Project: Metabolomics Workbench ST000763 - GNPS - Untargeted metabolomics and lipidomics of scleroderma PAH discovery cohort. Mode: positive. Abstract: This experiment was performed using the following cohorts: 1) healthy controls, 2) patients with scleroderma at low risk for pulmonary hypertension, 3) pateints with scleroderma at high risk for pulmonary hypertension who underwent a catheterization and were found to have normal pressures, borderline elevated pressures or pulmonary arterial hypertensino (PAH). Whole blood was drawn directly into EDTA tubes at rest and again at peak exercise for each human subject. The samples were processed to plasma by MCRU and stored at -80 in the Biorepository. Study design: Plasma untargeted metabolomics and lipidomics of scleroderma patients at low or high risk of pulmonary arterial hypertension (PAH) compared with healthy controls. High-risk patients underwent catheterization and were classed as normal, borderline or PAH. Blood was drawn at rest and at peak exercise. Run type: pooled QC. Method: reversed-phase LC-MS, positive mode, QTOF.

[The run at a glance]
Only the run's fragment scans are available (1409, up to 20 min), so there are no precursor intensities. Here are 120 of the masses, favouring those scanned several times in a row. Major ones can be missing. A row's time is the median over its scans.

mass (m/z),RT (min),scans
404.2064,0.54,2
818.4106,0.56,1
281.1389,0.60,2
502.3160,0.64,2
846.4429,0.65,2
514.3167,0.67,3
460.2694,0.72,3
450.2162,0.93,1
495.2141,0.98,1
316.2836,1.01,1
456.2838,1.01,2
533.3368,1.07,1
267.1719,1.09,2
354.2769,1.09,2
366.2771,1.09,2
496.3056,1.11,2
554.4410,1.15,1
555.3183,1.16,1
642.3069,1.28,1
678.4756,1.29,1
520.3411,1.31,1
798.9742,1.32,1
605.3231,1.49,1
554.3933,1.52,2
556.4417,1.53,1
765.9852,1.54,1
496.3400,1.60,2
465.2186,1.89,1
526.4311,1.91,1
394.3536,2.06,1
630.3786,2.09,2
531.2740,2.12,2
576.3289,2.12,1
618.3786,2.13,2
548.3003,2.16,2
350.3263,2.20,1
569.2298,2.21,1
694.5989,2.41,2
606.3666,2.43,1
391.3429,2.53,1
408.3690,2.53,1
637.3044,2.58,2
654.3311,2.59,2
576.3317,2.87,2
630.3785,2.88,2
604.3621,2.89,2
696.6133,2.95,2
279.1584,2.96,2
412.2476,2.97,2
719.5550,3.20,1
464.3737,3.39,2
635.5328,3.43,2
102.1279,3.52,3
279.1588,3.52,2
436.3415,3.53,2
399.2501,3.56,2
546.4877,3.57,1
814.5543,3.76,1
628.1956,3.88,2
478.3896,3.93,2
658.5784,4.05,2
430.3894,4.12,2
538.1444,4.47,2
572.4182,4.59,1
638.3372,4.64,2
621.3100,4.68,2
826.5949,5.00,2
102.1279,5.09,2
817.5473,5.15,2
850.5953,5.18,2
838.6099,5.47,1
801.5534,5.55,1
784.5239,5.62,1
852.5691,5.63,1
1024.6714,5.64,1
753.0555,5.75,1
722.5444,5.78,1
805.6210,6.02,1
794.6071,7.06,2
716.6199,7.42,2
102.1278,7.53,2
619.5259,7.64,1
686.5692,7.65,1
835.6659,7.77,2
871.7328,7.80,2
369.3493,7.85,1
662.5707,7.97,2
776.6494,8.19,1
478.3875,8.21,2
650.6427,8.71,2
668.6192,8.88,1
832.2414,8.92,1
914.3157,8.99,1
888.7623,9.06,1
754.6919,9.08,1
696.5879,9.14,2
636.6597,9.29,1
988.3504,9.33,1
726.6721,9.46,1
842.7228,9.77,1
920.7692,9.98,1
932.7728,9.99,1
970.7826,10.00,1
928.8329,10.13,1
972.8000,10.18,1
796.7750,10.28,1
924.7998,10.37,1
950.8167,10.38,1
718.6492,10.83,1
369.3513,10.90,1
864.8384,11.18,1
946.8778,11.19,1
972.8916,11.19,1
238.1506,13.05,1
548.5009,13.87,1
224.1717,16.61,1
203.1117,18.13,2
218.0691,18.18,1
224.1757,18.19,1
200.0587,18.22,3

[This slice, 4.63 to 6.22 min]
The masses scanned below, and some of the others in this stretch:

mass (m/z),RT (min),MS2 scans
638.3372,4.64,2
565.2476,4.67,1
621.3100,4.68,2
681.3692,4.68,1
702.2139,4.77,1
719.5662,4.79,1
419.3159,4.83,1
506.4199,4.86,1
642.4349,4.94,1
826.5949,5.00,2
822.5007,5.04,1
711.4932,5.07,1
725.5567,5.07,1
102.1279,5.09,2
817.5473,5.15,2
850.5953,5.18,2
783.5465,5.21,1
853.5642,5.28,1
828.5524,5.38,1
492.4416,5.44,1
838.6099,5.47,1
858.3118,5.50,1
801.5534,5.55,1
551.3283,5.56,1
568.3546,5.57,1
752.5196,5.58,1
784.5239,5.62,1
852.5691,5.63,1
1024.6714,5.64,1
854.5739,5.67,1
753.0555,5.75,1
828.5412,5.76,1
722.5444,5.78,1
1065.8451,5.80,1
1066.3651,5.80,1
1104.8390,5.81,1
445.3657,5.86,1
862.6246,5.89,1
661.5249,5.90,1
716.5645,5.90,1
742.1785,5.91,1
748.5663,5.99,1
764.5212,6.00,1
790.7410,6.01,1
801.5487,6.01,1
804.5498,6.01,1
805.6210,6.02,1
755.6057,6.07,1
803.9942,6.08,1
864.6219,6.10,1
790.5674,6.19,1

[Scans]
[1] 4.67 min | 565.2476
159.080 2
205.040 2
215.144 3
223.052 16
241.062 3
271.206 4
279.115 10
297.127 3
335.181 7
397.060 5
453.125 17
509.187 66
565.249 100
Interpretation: Ion formula probably C29H43O7P2+. Confidence 0.58.
Annotated peaks: m/z 565.249 C29H43O7P2+ precursor; m/z 509.187 C25H35O7P2+ (loss of C4H8); m/z 453.125 C21H27O7P2+; m/z 397.060 C17H19O7P2+; m/z 335.181 C26H23+; m/z 279.115 C15H20O3P+; m/z 271.206 C19H27O+; m/z 223.052 C11H12O3P+; m/z 215.144 C15H19O+

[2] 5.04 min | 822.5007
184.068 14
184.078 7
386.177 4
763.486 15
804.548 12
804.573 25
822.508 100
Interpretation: Ion formula probably C48H69N3NaO7+. Another ion of the same compound would help confirm this.

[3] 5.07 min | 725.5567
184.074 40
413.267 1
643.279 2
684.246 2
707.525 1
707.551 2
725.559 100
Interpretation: [M+H]+ of SM 36:4;O2, C41H77N2O6P. Confidence 0.91.
Annotated peaks: m/z 725.559 C41H78N2O6P+ precursor; m/z 707.551 C41H76N2O5P+ (loss of H2O); m/z 184.074 C5H15NO4P+

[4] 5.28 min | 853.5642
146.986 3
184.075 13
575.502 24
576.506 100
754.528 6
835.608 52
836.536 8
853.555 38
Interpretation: Likely the lipid PI 34:2 (C43H79O13P, [M+NH4]+). What was isolated is the M+1 isotope of that ion. Confidence 0.90.

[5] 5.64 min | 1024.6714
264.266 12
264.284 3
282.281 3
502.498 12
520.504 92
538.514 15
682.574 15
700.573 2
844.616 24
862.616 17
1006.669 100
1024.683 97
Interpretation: Ion C52H98NO18+, likely [M+H]+ of C52H97NO18; structure open. Confidence 0.99. Class: Sphingolipids.
Possible structures for C52H97NO18 [M+H]+ (probability): CCCCCCCCCCCCCC=CC(O)C(COC1OC(CO)C(OC2OC(CO)C(OC3OC(CO)C(O)C(O)C3O)C(O)C2O)C(O)C1O)NC(=O)CCCCCCCCCCCCCCC, p=27%; iGb3Cer d18:1/16:0, CCCCCCCCCCCCCC=CC(O)C(COC1OC(CO)C(OC2OC(CO)C(O)C(OC3OC(CO)C(O)C(O)C3O)C2O)C(O)C1O)NC(=O)CCCCCCCCCCCCCCC, p=7%; CCCCCCCCCCCCCC=CC(O)C(COC1OC(COC2OC(COC3OC(CO)C(O)C(O)C3O)C(O)C(O)C2O)C(O)C(O)C1O)NC(=O)CCCCCCCCCCCCCCC, p=4%; other, p=62%
Annotated peaks: m/z 1024.683 C52H98NO18+ precursor; m/z 1006.669 C52H96NO17+ (loss of H2O); m/z 862.616 C42H88NO16+; m/z 844.616 C46H86NO12+; m/z 502.498 C34H64NO+

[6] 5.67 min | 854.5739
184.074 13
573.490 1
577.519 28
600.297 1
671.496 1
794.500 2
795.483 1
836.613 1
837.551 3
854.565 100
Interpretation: Precursor ion composition C43H85NO13P+; no structure assigned.
Annotated peaks: m/z 837.551 C43H82O13P+ (loss of NH3); m/z 577.519 C37H69O4+; m/z 184.074 C5H15NO4P+

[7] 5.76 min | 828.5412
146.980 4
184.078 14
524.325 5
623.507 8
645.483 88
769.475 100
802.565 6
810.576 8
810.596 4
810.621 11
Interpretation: Ion formula probably C46H78NNaO8P+. What was isolated is the M+2 isotope of that ion.

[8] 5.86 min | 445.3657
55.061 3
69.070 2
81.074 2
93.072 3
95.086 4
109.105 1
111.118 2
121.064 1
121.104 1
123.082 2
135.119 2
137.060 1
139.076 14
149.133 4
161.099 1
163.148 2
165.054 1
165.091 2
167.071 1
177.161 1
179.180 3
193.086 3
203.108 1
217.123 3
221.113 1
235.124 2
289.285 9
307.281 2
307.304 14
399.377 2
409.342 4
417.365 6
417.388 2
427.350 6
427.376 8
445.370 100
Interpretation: Composition C29H49O3+; not identified further. A better scan would help confirm this.

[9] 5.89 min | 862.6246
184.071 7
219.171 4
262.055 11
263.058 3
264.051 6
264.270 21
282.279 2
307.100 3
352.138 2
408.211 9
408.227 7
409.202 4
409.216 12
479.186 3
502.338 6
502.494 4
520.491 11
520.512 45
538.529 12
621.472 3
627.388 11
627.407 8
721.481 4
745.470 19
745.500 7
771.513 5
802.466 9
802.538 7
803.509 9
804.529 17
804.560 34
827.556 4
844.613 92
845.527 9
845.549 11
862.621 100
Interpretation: Ion C46H88NO13+, likely [M+H]+ of C46H87NO13; structure open. Confidence 0.96. Class: Sphingolipids.
Annotated peaks: m/z 862.621 C46H88NO13+ precursor; m/z 844.613 C46H86NO12+ (loss of H2O); m/z 804.560 C43H80O13+•; m/z 721.481 C37H69O13+; m/z 520.512 C34H66NO2+; m/z 502.338 C26H48NO8+; m/z 409.216 C29H29O2+; m/z 409.202 C25H29O5+; m/z 408.227 C18H34NO9+; m/z 264.270 C18H34N+; m/z 264.051 C12H10NO6+; m/z 262.055 C9H12NO8+

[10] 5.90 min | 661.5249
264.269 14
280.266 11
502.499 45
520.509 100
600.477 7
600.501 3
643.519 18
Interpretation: Likely the lipid PE-Cer 34:1;O2 (C36H73N2O6P, [M+H]+). Confidence 0.73.
Annotated peaks: m/z 643.519 C36H72N2O5P+ (loss of H2O); m/z 600.477 C34H67NO5P+ (loss of C2H7NO); m/z 520.509 C34H66NO2+; m/z 502.499 C34H64NO+; m/z 280.266 C18H34NO+; m/z 264.269 C18H34N+

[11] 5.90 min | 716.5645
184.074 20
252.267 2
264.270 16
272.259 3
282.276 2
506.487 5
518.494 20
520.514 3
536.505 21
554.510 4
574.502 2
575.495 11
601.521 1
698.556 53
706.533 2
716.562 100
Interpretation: Neutral losses: H2O to 698.556, C6H12O6 to 536.505. Ranked ion formulas (unconfirmed): C47H74NO4+ 0.22. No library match.

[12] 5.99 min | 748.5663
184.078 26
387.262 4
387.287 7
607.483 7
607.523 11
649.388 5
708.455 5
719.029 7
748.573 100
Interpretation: Ion formula probably C44H79NO6P+. A better scan would help confirm this.

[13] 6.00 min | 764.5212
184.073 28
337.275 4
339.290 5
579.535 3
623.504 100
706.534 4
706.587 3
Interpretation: Composition C43H75NO8P+; not identified further.

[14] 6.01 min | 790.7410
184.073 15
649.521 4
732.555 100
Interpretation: Ion formula probably C54H96NO2+. Some main peaks are unassigned, so the spectrum may be mixed.

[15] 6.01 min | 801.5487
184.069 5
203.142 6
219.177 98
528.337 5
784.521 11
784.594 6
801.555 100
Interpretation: Tentatively Irganox 3114, CC(C)(C)c1cc(Cn2c(=O)n(Cc3cc(C(C)(C)C)c(O)c(C(C)(C)C)c3)c(=O)n(Cc3cc(C(C)(C)C)c(O)c(C(C)(C)C)c3)c2=O)cc(C(C)(C)C)c1O (C48H69N3O6, [M+NH4]+). Confidence 0.64.
Possible structures for C48H69N3O6 [M+NH4]+ (probability): Irganox 3114, CC(C)(C)c1cc(Cn2c(=O)n(Cc3cc(C(C)(C)C)c(O)c(C(C)(C)C)c3)c(=O)n(Cc3cc(C(C)(C)C)c(O)c(C(C)(C)C)c3)c2=O)cc(C(C)(C)C)c1O, p=64%; other, p=36%
Annotated peaks: m/z 801.555 C48H73N4O6+ precursor; m/z 219.177 C15H23O+

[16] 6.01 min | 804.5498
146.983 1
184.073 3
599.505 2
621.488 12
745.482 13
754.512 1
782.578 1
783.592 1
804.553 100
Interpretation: Ion C44H80NNaO8P+, likely [M+Na]+ of C44H80NO8P; structure open. Confidence 0.74. Class: Glycerophospholipids.
Annotated peaks: m/z 804.553 C44H80NNaO8P+ precursor; m/z 745.482 C41H71NaO8P+ (loss of C3H9N); m/z 146.983 C2H5NaO4P+

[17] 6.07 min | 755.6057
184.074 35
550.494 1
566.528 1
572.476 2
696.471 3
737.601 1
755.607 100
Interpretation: SM 38:3;O2, C43H83N2O6P, [M+H]+; sphingomyelin by its class-specific fragments.
Annotated peaks: m/z 755.607 C43H84N2O6P+ precursor; m/z 184.074 C5H15NO4P+

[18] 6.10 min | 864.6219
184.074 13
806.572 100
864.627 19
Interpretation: Ion formula probably C46H88NO13+. What was isolated is the M+2 isotope of that ion.

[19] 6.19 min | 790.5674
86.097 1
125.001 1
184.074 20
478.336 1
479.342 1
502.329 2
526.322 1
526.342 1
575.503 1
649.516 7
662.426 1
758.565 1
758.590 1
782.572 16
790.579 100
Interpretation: Likely the lipid PC O-38:7 (C46H80NO7P, [M+H]+). Confidence 0.78.
Annotated peaks: m/z 790.579 C46H81NO7P+ precursor; m/z 575.503 C37H67O4+; m/z 502.329 C26H49NO6P+; m/z 184.074 C5H15NO4P+; m/z 125.001 C2H6O4P+

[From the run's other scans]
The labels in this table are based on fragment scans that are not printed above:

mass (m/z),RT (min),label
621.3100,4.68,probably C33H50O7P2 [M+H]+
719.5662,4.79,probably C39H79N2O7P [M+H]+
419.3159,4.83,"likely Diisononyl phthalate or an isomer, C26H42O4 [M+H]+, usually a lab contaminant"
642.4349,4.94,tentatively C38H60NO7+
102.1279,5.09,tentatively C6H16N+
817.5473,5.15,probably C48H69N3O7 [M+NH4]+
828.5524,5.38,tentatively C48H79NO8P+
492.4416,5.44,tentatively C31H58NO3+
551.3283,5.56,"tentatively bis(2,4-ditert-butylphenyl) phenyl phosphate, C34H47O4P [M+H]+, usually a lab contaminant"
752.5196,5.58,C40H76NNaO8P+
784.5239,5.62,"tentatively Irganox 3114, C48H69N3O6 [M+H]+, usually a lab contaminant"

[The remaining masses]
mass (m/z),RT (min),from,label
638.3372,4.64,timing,probably [M+NH4]+ of the molecule that gives 621.3100 (C33H50O7P2)
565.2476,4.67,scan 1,tentatively C29H43O7P2+
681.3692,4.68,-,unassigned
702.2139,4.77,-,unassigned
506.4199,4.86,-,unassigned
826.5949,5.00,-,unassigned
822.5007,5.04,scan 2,tentatively C48H69N3NaO7+
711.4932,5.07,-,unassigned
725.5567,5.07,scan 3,"SM 36:4;O2, C41H77N2O6P [M+H]+"
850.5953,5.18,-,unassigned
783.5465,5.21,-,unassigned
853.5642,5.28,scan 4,perhaps an isotope peak of C43H83NO13P+
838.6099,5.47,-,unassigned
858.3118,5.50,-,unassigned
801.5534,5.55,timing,"probably [M+NH4]+ of the molecule that gives 784.5239 (tentatively Irganox 3114), usually a lab contaminant"
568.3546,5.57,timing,"probably [M+NH4]+ of the molecule that gives 551.3283 (tentatively bis(2,4-ditert-butylphenyl) phenyl phosphate), usually a lab contaminant"
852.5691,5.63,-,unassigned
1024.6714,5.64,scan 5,probably C52H97NO18 [M+H]+
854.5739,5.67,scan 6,C43H85NO13P+
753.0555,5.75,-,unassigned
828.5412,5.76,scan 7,perhaps an isotope peak of C46H78NNaO8P+
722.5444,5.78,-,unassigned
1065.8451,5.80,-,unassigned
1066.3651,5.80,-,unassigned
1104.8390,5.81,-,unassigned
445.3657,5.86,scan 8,probably C29H49O3+
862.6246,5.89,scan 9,probably C46H87NO13 [M+H]+
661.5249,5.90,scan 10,"likely PE-Cer 34:1;O2, C36H73N2O6P [M+H]+"
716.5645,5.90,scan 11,unassigned
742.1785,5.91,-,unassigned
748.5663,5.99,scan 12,tentatively C44H79NO6P+
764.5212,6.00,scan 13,probably C43H75NO8P+
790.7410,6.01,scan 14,tentatively C54H96NO2+ (the spectrum may be mixed)
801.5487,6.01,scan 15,"tentatively Irganox 3114, C48H69N3O6 [M+NH4]+, usually a lab contaminant"
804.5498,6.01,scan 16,probably C44H80NO8P [M+Na]+
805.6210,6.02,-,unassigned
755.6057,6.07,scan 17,"SM 38:3;O2, C43H83N2O6P [M+H]+"
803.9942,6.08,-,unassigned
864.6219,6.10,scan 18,perhaps an isotope peak of C46H88NO13+
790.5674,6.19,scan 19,"likely PC O-38:7, C46H80NO7P [M+H]+"

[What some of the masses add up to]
- At 4.68 min, 2 masses probably come from one molecule, C33H50O7P2: 621.3100 [M+H]+ and 638.3372 [M+NH4]+.
- At 5.56 min, 2 masses probably come from one molecule, tentatively bis(2,4-ditert-butylphenyl) phenyl phosphate (C34H47O4P), usually a lab contaminant: 551.3283 [M+H]+ and 568.3546 [M+NH4]+.
- At 5.62 min, 2 masses probably come from one molecule, tentatively Irganox 3114 (C48H69N3O6), usually a lab contaminant: 784.5239 [M+H]+ and 801.5534 [M+NH4]+.